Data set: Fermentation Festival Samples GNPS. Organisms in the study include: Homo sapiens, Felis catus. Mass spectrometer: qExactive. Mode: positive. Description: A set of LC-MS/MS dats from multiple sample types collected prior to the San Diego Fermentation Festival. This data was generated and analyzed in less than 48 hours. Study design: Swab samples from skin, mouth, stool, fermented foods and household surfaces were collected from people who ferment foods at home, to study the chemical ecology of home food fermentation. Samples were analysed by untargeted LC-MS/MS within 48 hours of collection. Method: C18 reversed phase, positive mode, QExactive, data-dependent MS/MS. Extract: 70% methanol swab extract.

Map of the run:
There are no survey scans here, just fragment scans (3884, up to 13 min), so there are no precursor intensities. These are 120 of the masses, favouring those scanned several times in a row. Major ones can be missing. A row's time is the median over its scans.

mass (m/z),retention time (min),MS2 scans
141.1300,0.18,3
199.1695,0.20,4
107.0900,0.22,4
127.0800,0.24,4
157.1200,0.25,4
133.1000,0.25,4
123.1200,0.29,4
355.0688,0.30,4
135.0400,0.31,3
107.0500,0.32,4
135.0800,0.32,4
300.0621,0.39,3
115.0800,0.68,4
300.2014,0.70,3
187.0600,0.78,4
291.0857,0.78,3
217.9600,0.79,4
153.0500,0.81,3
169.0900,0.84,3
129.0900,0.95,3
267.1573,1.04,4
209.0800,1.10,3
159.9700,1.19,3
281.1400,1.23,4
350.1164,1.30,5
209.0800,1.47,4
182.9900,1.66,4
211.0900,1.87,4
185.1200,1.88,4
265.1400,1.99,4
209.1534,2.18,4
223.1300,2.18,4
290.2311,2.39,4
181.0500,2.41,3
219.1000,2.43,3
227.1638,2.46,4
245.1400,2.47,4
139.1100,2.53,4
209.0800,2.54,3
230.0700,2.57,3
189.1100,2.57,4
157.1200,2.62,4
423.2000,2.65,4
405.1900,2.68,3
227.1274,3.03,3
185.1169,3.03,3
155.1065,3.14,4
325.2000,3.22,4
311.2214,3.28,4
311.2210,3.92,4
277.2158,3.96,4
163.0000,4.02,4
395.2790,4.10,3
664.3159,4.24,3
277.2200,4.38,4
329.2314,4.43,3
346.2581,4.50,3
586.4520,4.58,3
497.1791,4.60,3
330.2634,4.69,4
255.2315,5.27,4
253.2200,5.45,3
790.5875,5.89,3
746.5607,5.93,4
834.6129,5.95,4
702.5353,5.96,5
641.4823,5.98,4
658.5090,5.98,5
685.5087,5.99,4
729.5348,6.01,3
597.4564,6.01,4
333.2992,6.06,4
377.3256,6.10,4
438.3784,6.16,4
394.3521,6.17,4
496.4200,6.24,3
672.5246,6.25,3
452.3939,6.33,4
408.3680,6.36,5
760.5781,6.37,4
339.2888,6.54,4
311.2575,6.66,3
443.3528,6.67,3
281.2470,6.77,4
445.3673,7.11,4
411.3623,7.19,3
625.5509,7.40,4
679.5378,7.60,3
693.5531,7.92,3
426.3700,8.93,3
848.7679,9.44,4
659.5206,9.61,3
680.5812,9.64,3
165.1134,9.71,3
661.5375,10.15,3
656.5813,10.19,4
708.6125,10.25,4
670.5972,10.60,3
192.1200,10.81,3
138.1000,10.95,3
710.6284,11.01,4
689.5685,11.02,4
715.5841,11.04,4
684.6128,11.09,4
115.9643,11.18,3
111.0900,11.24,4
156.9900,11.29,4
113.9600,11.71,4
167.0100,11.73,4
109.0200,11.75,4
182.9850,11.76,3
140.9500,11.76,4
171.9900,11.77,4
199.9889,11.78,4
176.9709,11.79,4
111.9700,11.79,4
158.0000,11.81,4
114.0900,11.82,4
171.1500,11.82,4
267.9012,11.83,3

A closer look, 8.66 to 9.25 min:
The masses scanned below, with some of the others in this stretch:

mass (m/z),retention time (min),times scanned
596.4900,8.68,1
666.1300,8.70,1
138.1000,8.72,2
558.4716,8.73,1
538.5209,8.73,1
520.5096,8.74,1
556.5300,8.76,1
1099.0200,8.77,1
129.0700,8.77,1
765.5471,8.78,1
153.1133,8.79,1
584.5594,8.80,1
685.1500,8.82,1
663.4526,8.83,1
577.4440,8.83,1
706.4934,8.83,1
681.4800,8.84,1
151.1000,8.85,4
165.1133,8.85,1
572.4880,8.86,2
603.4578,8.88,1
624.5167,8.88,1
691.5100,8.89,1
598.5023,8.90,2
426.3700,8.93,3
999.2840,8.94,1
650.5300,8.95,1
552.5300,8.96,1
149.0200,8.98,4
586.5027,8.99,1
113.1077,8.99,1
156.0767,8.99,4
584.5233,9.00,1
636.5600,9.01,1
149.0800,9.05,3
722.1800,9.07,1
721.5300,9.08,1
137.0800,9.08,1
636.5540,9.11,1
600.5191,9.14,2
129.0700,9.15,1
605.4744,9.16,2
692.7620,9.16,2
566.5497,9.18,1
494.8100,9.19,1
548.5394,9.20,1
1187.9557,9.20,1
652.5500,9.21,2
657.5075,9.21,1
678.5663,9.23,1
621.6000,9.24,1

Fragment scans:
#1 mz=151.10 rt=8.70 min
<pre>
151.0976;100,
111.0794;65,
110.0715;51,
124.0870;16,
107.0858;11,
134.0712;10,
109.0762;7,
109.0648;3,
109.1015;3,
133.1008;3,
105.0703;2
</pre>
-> Small ions: 109.0648 C7H9O+, 107.0858 C8H11+.

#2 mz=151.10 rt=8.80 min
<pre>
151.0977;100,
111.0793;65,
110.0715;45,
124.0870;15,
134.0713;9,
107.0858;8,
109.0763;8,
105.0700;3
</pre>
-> Small ions: 109.0763 C6H9N2+, 107.0858 C8H11+.

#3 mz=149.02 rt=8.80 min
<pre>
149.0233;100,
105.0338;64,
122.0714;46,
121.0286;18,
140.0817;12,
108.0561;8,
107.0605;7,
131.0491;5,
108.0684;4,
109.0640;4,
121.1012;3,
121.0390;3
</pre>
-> Not annotated.

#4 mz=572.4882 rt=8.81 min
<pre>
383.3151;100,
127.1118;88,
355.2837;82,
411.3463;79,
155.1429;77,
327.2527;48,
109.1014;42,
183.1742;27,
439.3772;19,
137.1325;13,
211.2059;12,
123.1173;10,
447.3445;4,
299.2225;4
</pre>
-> Level 3: TG 30:0 | C33H62O6 | [M+NH4]+.
Annotated peaks: 439.3772 C27H51O4+; 411.3463 C25H47O4+; 383.3151 C23H43O4+; 355.2837 C21H39O4+; 327.2527 C19H35O4+; 299.2225 C17H31O4+; 211.2059 C14H27O+; 183.1742 C12H23O+; 155.1429 C10H19O+; 137.1325 C10H17+; 127.1118 C8H15O+; 123.1173 C9H15+; 109.1014 C8H13+

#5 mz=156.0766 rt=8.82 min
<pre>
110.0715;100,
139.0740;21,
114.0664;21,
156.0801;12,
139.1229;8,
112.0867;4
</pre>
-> Unassigned.

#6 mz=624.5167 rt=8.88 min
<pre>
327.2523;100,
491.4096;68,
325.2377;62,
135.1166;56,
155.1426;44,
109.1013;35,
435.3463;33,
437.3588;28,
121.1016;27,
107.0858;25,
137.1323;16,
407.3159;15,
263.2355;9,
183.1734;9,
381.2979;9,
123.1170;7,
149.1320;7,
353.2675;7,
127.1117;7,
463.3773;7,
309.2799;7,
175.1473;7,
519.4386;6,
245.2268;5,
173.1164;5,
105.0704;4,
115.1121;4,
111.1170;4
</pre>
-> Level 3: TG 34:2 | C37H66O6 | [M+NH4]+. Sum composition; the individual chains are not resolved.
Annotated peaks: 519.4386 C33H59O4+; 491.4096 C31H55O4+; 463.3773 C29H51O4+; 435.3463 C27H47O4+; 407.3159 C25H43O4+; 381.2979 C23H41O4+; 353.2675 C21H37O4+; 327.2523 C19H35O4+; 325.2377 C19H33O4+; 309.2799 C20H37O2+; 263.2355 C18H31O+; 245.2268 C18H29+; 183.1734 C12H23O+; 175.1473 C13H19+; 173.1164 C9H17O3+; 155.1426 C10H19O+; 149.1320 C11H17+; 137.1323 C10H17+; 135.1166 C10H15+; 127.1117 C8H15O+; 123.1170 C9H15+; 121.1016 C9H13+; 115.1121 C7H15O+; 109.1013 C8H13+; 107.0858 C8H11+; 105.0704 C8H9+

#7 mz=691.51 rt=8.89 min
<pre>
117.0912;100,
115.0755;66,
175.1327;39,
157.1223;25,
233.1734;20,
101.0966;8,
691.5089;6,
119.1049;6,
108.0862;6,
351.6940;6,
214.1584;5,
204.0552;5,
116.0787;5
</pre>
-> Small ions: 157.1223 C9H17O2+, 117.0912 C6H13O2+, 115.0755 C6H11O2+, 101.0966 C6H13O+.

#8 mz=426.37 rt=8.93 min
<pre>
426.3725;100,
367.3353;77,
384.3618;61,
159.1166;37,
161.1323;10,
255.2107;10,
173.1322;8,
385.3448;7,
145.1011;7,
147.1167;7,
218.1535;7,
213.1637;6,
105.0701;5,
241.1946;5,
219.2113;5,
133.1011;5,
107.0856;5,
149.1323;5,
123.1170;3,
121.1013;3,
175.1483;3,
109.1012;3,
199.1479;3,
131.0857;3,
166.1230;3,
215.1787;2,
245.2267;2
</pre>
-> Small ions: 173.1322 C13H17+, 161.1323 C12H17+, 159.1166 C12H15+, 149.1323 C11H17+, 147.1167 C11H15+, 145.1011 C11H13+, 133.1011 C10H13+, 107.0856 C8H11+, 105.0701 C8H9+.

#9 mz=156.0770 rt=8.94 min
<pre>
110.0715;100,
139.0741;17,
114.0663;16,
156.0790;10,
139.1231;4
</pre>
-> No annotation.

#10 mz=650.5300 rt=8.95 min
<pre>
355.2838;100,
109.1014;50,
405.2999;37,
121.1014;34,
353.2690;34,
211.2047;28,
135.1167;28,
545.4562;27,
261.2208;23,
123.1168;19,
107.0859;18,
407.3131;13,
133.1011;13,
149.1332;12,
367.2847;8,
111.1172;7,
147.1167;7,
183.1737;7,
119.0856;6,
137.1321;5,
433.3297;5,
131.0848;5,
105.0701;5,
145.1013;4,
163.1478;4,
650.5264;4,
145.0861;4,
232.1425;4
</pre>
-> Small ions: 149.1332 C11H17+, 147.1167 C11H15+, 137.1321 C10H17+, 135.1167 C10H15+, 133.1011 C10H13+, 123.1168 C9H15+, 121.1014 C9H13+, 119.0856 C9H11+, 111.1172 C8H15+, 109.1014 C8H13+, 107.0859 C8H11+.

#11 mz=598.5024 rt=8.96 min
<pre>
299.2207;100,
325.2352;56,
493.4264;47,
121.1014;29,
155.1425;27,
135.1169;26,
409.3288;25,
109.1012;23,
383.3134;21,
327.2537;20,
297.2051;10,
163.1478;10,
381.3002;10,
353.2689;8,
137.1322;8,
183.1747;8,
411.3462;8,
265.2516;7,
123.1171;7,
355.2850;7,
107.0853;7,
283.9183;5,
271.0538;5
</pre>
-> [M+NH4]+ of TG 32:1, C35H64O6 (rule-based lipid annotation).
Annotated peaks: 493.4264 C31H57O4+; 411.3462 C25H47O4+; 381.3002 C23H41O4+; 355.2850 C21H39O4+; 353.2689 C21H37O4+; 327.2537 C19H35O4+; 299.2207 C17H31O4+; 297.2051 C17H29O4+; 265.2516 C18H33O+; 183.1747 C12H23O+; 163.1478 C12H19+; 155.1425 C10H19O+; 137.1322 C10H17+; 135.1169 C10H15+; 123.1171 C9H15+; 121.1014 C9H13+; 109.1012 C8H13+; 107.0853 C8H11+

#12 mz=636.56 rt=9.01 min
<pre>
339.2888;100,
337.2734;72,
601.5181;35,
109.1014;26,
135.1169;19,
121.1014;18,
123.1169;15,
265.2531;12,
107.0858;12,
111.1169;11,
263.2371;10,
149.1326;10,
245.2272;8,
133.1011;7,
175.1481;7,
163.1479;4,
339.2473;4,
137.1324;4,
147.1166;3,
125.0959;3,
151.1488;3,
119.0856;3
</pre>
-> Small ions: 149.1326 C11H17+, 135.1169 C10H15+, 133.1011 C10H13+, 123.1169 C9H15+, 121.1014 C9H13+, 111.1169 C8H15+, 109.1014 C8H13+, 107.0858 C8H11+.

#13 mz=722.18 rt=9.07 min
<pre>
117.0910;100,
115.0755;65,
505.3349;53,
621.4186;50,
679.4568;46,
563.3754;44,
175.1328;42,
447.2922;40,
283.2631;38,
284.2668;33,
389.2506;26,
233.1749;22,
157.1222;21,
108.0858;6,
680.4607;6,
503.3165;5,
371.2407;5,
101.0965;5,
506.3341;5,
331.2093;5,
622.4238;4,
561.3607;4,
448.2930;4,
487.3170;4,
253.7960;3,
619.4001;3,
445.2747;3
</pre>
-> Small ions: 117.0910 C6H13O2+, 115.0755 C6H11O2+, 101.0965 C6H13O+.

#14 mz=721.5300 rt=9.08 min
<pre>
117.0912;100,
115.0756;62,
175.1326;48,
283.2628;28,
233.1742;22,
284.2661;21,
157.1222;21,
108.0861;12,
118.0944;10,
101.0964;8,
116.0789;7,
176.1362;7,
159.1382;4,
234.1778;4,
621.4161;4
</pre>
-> Small ions: 117.0912 C6H13O2+, 115.0756 C6H11O2+, 101.0964 C6H13O+.

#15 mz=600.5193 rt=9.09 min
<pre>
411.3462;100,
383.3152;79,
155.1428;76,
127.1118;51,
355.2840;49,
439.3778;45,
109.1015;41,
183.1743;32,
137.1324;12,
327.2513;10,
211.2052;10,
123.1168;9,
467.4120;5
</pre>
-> [M+NH4]+ of TG 32:0, C35H66O6 (rule-based lipid annotation).
Annotated peaks: 439.3778 C27H51O4+; 411.3462 C25H47O4+; 383.3152 C23H43O4+; 355.2840 C21H39O4+; 327.2513 C19H35O4+; 211.2052 C14H27O+; 183.1743 C12H23O+; 155.1428 C10H19O+; 137.1324 C10H17+; 127.1118 C8H15O+; 123.1168 C9H15+; 109.1015 C8H13+

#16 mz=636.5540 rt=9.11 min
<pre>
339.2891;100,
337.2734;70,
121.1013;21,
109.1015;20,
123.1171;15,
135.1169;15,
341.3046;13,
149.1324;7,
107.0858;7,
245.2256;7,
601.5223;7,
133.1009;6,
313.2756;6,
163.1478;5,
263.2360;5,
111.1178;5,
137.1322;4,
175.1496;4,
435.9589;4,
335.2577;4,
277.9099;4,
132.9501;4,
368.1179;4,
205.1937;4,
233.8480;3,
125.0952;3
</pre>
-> Level 3: DG 18:1_18:2 | C39H70O5 | [M+NH4]+.
Annotated peaks: 341.3046 C21H41O3+; 339.2891 C21H39O3+; 337.2734 C21H37O3+; 263.2360 C18H31O+; 245.2256 C18H29+; 163.1478 C12H19+; 149.1324 C11H17+; 137.1322 C10H17+; 135.1169 C10H15+; 133.1009 C10H13+; 123.1171 C9H15+; 121.1013 C9H13+; 109.1015 C8H13+; 107.0858 C8H11+

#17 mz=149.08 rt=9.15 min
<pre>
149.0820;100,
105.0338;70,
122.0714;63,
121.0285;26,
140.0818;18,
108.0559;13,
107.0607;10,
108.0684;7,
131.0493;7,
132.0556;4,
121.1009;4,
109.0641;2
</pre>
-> Not annotated.

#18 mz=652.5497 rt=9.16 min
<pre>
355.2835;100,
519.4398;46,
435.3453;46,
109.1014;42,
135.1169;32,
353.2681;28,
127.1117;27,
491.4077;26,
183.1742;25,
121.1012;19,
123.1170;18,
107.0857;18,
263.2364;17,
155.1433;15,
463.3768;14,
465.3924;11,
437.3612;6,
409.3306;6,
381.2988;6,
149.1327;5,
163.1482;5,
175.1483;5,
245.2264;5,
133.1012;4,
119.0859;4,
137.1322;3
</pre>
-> [M+NH4]+ of TG 36:2, C39H70O6 (rule-based lipid annotation). Only the total of carbons and double bonds is known.
Annotated peaks: 519.4398 C33H59O4+; 491.4077 C31H55O4+; 465.3924 C29H53O4+; 463.3768 C29H51O4+; 437.3612 C27H49O4+; 435.3453 C27H47O4+; 409.3306 C25H45O4+; 381.2988 C23H41O4+; 355.2835 C21H39O4+; 353.2681 C21H37O4+; 263.2364 C18H31O+; 245.2264 C18H29+; 183.1742 C12H23O+; 175.1483 C13H19+; 163.1482 C12H19+; 155.1433 C10H19O+; 149.1327 C11H17+; 135.1169 C10H15+; 133.1012 C10H13+; 127.1117 C8H15O+; 123.1170 C9H15+; 121.1012 C9H13+; 109.1014 C8H13+; 107.0857 C8H11+

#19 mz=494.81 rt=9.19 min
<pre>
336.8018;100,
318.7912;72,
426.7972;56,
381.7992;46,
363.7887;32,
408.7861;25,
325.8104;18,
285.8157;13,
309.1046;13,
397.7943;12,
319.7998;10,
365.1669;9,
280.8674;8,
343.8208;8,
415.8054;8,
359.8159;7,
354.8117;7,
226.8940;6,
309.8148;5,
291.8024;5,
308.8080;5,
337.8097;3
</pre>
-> Reads as inorganic or metal-containing ion. (p = 0.80)

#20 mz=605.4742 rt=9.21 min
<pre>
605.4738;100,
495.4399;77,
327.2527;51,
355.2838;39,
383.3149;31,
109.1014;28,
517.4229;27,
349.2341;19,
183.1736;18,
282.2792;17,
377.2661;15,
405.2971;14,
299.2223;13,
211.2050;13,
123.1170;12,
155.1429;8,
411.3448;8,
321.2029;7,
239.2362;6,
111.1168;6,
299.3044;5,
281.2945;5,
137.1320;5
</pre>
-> Elutes with scan 15, and together they fit one molecule, C35H66O6, as [M+NH4]+ there and [M+Na]+ here. Without that clue: Small ions: 137.1320 C10H17+, 123.1170 C9H15+, 111.1168 C8H15+, 109.1014 C8H13+.

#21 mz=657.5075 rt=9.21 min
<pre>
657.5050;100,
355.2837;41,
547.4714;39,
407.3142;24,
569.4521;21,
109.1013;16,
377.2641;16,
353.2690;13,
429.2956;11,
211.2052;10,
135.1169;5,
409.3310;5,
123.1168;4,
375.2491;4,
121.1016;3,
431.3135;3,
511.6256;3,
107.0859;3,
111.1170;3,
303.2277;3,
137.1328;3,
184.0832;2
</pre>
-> Elutes with scan 18, and the two masses fit one molecule, C39H70O6, as [M+NH4]+ there and [M+Na]+ here. Without that clue: Small ions: 137.1328 C10H17+, 135.1169 C10H15+, 123.1168 C9H15+, 121.1016 C9H13+, 111.1170 C8H15+, 109.1013 C8H13+, 107.0859 C8H11+.

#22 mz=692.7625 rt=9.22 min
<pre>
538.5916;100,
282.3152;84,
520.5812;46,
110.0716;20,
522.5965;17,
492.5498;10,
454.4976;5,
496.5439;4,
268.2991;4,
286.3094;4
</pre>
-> Reads as inorganic or metal-containing ion. (p = 0.80)

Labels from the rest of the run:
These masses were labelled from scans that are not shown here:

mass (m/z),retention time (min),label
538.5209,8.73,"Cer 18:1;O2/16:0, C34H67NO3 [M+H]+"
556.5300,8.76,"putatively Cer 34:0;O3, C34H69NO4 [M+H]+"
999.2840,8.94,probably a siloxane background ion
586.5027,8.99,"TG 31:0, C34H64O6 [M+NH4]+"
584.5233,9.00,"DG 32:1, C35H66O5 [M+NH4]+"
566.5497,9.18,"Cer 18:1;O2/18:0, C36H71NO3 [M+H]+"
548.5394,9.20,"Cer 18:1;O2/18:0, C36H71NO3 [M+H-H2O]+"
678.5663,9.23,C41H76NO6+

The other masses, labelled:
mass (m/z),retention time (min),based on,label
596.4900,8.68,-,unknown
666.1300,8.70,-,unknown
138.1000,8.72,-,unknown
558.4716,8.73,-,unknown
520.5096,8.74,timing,probably [M+H-2H2O]+ of the molecule that gives 556.5300 (putatively Cer 34:0;O3)
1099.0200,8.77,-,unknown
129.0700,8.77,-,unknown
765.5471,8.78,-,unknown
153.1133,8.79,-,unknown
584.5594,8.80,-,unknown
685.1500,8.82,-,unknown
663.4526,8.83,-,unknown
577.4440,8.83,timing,probably [M+Na]+ of the molecule that gives 572.4880 (TG 30:0)
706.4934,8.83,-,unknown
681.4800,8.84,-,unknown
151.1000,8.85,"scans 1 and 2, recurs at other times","unknown (perhaps background, or a peak's tail)"
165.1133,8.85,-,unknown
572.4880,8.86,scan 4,"TG 30:0, C33H62O6 [M+NH4]+"
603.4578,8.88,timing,probably [M+Na]+ of the molecule that gives 598.5023 (TG 32:1)
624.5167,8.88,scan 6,"TG 34:2, C37H66O6 [M+NH4]+"
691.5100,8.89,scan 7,unknown
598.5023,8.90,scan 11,"TG 32:1, C35H64O6 [M+NH4]+"
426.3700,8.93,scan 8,unknown
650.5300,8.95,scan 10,unknown
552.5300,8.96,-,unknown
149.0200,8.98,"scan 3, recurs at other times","unknown (perhaps background, or a peak's tail)"
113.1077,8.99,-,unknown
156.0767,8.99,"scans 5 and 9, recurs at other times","unknown (perhaps background, or a peak's tail)"
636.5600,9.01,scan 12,unknown
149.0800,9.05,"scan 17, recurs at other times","unknown (perhaps background, or a peak's tail)"
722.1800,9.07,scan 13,unknown
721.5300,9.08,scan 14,unknown
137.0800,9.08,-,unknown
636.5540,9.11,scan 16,"DG 18:1_18:2, C39H70O5 [M+NH4]+"
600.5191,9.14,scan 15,"TG 32:0, C35H66O6 [M+NH4]+"
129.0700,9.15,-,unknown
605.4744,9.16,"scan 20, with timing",probably [M+Na]+ of the molecule that gives 600.5191 (TG 32:0)
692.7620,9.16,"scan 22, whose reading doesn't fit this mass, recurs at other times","unknown (perhaps background, or a peak's tail)"
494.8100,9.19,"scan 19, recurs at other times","probably an inorganic or metal-containing ion (perhaps background, or a peak's tail)"
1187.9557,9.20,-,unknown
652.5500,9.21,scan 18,"TG 36:2, C39H70O6 [M+NH4]+"
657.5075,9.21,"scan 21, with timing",probably [M+Na]+ of the molecule that gives 652.5500 (TG 36:2)
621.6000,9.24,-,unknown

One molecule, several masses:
- At 8.76 min, 2 masses probably come from one molecule, putatively Cer 34:0;O3 (C34H69NO4): 556.5300 [M+H]+ and 520.5096 [M+H-2H2O]+.
- At 8.86 min, 2 masses probably come from one molecule, TG 30:0 (C33H62O6): 572.4880 [M+NH4]+ and 577.4440 [M+Na]+.
- At 8.90 min, 2 masses probably come from one molecule, TG 32:1 (C35H64O6): 598.5023 [M+NH4]+ and 603.4578 [M+Na]+.
- At 9.14 min, 2 masses probably come from one molecule, TG 32:0 (C35H66O6): 600.5191 [M+NH4]+ and 605.4744 [M+Na]+.
- At 9.21 min, 2 masses probably come from one molecule, TG 36:2 (C39H70O6): 652.5500 [M+NH4]+ and 657.5075 [M+Na]+.